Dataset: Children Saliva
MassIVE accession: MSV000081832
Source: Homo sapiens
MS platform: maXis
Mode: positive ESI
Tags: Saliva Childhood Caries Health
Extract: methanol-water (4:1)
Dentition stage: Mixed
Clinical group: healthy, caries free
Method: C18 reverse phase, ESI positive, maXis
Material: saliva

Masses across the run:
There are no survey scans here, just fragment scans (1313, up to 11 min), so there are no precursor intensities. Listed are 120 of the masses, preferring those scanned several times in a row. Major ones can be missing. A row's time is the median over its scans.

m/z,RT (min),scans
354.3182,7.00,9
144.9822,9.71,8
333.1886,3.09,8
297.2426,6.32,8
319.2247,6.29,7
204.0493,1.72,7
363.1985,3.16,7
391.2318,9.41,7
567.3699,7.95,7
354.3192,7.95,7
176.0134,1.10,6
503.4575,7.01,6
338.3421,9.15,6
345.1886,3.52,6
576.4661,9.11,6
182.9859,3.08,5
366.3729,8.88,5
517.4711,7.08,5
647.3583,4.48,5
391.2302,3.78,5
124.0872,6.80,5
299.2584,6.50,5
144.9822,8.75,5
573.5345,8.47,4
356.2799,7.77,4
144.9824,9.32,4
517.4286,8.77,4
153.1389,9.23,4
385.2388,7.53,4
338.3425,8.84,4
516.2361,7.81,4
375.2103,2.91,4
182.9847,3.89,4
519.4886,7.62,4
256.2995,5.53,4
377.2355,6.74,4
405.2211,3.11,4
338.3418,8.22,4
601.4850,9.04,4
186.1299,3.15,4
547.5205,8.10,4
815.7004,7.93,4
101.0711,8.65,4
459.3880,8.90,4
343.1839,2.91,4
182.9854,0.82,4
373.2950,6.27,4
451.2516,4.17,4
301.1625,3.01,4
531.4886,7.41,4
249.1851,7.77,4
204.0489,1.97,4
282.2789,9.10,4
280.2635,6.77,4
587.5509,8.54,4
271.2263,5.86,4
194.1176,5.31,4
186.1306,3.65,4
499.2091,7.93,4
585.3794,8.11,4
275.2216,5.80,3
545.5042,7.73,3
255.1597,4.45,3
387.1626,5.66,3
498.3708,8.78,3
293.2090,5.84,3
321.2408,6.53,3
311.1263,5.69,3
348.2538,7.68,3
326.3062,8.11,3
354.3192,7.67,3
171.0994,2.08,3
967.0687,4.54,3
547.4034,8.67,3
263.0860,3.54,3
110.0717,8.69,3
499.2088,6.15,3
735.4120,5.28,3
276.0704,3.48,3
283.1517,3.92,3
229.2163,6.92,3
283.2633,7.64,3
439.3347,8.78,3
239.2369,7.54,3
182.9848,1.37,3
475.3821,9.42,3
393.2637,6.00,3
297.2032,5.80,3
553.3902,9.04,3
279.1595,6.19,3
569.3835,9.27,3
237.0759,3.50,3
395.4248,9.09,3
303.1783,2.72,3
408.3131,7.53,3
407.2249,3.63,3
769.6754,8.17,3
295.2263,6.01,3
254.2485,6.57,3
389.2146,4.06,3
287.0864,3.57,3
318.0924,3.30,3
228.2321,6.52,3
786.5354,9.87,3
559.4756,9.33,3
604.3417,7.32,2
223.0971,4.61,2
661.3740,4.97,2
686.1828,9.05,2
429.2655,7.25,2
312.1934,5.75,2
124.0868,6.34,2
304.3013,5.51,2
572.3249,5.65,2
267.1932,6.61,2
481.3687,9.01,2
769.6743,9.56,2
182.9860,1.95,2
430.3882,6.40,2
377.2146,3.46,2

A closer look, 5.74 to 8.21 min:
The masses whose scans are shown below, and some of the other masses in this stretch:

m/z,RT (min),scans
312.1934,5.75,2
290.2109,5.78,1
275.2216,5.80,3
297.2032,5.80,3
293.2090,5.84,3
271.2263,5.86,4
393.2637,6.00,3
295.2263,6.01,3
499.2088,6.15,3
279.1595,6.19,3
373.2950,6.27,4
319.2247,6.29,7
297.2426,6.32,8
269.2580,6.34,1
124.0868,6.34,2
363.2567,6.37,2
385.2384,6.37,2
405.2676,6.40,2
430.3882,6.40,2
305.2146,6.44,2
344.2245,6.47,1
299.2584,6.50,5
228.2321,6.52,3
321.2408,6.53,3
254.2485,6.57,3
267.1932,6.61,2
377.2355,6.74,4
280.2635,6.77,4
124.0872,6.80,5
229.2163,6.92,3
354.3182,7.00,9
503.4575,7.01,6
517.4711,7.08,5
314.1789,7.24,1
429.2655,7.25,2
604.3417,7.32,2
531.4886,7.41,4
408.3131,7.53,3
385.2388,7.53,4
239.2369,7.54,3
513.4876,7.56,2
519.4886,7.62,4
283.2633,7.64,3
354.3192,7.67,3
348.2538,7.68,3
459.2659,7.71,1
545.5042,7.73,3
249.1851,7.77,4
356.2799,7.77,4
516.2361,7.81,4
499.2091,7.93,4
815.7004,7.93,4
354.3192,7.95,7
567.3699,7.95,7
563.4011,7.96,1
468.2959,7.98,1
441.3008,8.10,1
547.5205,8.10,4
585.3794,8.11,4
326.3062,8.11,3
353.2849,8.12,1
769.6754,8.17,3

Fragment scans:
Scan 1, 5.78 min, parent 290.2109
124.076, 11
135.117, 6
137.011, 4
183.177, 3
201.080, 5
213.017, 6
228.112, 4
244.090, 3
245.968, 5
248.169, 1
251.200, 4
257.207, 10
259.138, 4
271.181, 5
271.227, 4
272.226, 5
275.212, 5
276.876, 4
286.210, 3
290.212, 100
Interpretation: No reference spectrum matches. Formula: undetermined. Fragments with one fitting formula: 135.117 C10H15+, 124.076 C7H10NO+.

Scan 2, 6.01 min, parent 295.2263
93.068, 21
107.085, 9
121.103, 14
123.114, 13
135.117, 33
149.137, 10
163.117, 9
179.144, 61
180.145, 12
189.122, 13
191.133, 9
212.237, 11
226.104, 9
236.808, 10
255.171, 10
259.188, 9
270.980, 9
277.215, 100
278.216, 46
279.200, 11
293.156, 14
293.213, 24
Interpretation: Tentatively the lipid FA 18:3;O (C18H30O3, [M+H]+). Estimated probability 0.56.

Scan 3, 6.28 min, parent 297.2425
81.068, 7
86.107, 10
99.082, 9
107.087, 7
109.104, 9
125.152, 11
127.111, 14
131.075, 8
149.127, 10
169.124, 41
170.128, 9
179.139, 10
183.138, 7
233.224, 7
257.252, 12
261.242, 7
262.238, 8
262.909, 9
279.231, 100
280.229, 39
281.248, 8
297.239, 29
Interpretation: Peaks explained: 279.231 C18H31O2+, 183.138 C11H19O2+, 127.111 C8H15O+. Composition C18H33O3+; not identified further. Estimated probability 0.99.

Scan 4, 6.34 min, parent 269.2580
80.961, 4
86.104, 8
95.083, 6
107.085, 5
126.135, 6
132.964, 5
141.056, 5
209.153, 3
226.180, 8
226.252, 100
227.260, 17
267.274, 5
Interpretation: Ion formula probably C16H33N2O+. This scan alone may not settle the call. Estimated probability 0.67.

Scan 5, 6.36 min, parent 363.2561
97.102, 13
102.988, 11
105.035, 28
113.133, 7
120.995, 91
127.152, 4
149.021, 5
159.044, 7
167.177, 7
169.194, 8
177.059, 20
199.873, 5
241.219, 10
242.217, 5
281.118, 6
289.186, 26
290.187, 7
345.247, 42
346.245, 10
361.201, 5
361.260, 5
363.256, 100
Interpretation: Ion formula probably C19H39O4S+. This spectrum alone may not be enough to confirm it. Estimated probability 0.65.

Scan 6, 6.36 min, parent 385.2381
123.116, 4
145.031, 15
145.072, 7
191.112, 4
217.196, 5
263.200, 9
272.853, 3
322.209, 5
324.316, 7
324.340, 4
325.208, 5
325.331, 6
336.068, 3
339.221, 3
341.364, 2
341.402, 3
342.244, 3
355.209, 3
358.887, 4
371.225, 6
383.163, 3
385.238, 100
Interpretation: Ion formula probably C24H33O4+. This scan alone may not settle the call.

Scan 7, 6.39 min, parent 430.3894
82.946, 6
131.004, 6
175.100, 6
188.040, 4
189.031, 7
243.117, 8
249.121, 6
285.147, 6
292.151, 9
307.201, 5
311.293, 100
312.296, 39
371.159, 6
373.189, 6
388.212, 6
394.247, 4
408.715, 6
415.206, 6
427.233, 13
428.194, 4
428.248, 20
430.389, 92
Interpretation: Ion formula probably C25H52NO4+. Estimated probability 0.58.

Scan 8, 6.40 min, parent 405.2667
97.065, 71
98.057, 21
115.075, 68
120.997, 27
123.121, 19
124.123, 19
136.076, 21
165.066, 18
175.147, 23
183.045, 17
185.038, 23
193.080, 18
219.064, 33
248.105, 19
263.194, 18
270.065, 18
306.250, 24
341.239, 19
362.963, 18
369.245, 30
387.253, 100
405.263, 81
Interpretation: Ion formula probably C24H37O5+. This spectrum alone may not be enough to confirm it.

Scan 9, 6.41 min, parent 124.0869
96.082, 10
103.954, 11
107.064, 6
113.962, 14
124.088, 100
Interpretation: Ion formula probably C6H10N3+. This scan alone may not settle the call.

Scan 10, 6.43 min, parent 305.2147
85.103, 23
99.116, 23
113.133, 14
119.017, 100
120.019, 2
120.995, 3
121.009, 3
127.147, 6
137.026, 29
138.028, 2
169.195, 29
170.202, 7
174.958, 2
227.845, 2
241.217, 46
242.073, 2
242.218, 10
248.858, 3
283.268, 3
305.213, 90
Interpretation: Fragments: 241.217 C15H29O2+, 169.195 C12H25+, 137.026 C4H9O3S+, 119.017 C4H7O2S+. Likely formula C16H32O3S ([M+H]+, ion C16H33O3S+). Estimated probability 0.87.

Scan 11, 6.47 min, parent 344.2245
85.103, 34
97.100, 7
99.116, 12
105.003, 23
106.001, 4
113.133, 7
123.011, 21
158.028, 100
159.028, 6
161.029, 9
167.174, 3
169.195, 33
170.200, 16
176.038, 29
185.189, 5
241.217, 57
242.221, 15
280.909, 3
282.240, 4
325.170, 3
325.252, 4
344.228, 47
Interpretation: Ion formula probably C18H34NO3S+. This scan alone may not settle the call.

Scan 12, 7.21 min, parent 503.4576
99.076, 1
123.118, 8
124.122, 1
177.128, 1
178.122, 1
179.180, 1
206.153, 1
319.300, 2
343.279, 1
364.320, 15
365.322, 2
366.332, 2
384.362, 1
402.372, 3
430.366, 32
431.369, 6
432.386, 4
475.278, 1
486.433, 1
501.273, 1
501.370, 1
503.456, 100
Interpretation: Level 4: C32H58N2O2 | [M+H]+.

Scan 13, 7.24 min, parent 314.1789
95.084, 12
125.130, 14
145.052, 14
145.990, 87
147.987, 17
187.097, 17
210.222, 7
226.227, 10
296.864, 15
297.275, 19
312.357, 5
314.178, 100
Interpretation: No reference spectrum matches. Formula candidates: C16H28NO3S+, score 0.12.

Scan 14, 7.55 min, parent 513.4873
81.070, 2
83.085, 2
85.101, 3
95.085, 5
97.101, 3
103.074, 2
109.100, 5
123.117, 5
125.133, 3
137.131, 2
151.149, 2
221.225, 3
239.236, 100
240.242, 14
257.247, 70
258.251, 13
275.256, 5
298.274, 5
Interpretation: Peaks explained: 257.247 C16H33O2+, 239.236 C16H31O+, 123.117 C9H15+, 95.085 C7H11+. Composition C32H65O4+; not identified further. Estimated probability 1.00. Class: Fatty Acyls.

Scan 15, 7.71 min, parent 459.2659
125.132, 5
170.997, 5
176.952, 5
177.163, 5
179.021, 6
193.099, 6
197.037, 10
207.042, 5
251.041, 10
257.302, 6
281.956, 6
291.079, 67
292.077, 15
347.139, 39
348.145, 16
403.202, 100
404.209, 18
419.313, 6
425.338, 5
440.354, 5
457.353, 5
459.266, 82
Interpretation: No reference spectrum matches. Formula: undetermined. Precursor loses C4H8 to 403.202. Fragments with one fitting formula: 125.132 C9H17+.

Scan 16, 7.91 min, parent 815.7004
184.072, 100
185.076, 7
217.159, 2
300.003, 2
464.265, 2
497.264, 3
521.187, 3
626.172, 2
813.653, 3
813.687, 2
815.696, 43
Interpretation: sphingomyelin; SM 42:1;O2; C47H95N2O6P; [M+H]+. Only the total of carbons and double bonds is known.

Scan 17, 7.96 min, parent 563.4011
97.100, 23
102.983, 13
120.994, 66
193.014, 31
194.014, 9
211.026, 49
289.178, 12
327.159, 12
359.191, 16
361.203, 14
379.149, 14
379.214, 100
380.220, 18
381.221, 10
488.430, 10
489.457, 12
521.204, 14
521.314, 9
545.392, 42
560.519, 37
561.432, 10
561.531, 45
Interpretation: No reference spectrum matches. Formula: undetermined. Precursor loses H2O to 545.392.

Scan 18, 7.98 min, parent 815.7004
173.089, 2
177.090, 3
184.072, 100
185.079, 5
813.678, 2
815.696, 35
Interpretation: [M+H]+ of SM 42:1;O2, C47H95N2O6P (rule-based lipid annotation).

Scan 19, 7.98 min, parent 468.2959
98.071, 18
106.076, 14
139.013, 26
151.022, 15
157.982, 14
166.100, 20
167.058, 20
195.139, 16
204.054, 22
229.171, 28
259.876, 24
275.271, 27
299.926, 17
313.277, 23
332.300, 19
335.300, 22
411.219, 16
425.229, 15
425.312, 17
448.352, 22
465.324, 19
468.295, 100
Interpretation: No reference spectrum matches. Formula: undetermined. Fragments with one fitting formula: 139.013 C5H3N2O3+, 98.071 C4H8N3+.

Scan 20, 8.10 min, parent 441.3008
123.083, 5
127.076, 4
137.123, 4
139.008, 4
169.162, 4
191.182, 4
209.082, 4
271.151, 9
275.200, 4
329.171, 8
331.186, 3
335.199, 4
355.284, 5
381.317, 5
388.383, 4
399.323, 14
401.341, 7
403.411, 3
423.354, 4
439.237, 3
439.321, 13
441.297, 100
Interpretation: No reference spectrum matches. Formula: undetermined. Fragments with one fitting formula: 127.076 C7H11O2+.

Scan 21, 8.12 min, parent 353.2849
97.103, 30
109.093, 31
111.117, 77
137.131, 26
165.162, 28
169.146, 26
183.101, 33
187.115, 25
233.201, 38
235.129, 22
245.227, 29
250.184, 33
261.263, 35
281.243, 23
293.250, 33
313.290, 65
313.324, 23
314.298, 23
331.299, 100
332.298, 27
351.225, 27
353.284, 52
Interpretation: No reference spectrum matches. Formula: undetermined. Fragments with one fitting formula: 111.117 C8H15+.

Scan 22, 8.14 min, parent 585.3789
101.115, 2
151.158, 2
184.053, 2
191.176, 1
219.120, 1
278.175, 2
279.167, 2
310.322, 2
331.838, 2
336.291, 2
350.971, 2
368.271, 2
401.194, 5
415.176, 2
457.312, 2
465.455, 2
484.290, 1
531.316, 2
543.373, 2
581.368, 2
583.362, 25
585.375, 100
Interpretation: Ion formula probably C33H54NaO7+. Another ion of the same compound would help confirm this.

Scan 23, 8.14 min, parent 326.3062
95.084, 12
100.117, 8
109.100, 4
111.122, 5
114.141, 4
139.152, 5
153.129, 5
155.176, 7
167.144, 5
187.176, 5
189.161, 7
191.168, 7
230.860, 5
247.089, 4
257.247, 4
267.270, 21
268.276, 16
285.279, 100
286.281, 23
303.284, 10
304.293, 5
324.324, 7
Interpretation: Composition C20H40NO2+; not identified further. Estimated probability 0.99.

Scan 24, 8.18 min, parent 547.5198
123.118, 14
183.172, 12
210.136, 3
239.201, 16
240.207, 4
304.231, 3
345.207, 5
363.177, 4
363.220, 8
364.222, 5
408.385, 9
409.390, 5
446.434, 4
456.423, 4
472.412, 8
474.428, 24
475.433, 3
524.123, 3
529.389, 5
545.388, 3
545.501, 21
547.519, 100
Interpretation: Assigned ions: 474.428 C31H56NO2+, 408.385 C26H50NO2+, 239.201 C15H27O2+, 123.118 C9H15+. Ion formula probably C35H67N2O2+.

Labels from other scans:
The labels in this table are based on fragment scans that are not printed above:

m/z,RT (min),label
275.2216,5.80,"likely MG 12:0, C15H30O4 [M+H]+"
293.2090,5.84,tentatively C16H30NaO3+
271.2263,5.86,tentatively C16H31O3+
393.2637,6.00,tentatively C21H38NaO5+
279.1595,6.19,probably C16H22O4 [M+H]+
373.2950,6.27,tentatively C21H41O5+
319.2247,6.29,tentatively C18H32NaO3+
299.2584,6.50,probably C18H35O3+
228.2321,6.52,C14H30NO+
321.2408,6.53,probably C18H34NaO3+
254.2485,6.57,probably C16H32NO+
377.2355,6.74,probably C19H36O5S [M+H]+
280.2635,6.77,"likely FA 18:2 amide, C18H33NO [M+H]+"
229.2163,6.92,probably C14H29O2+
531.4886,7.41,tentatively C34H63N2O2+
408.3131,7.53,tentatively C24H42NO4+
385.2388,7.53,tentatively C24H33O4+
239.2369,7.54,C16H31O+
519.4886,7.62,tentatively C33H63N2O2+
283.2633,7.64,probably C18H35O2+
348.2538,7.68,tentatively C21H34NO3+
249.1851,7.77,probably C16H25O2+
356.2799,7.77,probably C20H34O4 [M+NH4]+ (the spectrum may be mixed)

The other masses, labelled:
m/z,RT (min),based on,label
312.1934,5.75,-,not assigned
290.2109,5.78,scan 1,not assigned
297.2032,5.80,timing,probably [M+Na]+ of the molecule that gives 275.2216 (likely MG 12:0)
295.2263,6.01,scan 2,"tentatively FA 18:3;O, C18H30O3 [M+H]+"
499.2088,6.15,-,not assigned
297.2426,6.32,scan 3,C18H33O3+
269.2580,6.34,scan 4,tentatively C16H33N2O+
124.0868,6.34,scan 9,tentatively C6H10N3+
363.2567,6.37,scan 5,tentatively C19H39O4S+
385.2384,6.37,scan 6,tentatively C24H33O4+
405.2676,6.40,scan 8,tentatively C24H37O5+
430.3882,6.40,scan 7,tentatively C25H52NO4+
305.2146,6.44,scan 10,probably C16H32O3S [M+H]+
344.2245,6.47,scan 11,tentatively C18H34NO3S+
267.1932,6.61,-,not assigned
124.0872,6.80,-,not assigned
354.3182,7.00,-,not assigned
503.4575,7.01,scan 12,probably C32H58N2O2 [M+H]+
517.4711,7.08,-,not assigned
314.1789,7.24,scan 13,not assigned
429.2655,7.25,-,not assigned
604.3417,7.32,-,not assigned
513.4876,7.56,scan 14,C32H65O4+
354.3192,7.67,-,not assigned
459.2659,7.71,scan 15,not assigned
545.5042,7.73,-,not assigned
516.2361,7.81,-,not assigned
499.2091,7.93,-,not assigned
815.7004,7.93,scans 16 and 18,"SM 42:1;O2, C47H95N2O6P [M+H]+"
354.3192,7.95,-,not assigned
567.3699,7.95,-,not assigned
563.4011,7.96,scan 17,not assigned
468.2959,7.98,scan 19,not assigned
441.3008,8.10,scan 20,not assigned
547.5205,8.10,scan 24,tentatively C35H67N2O2+
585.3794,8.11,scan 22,tentatively C33H54NaO7+
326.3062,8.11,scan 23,C20H40NO2+
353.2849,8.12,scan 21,not assigned
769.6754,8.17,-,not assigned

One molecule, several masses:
- At 5.80 min, 2 masses probably come from one molecule, likely MG 12:0 (C15H30O4): 275.2216 [M+H]+ and 297.2032 [M+Na]+.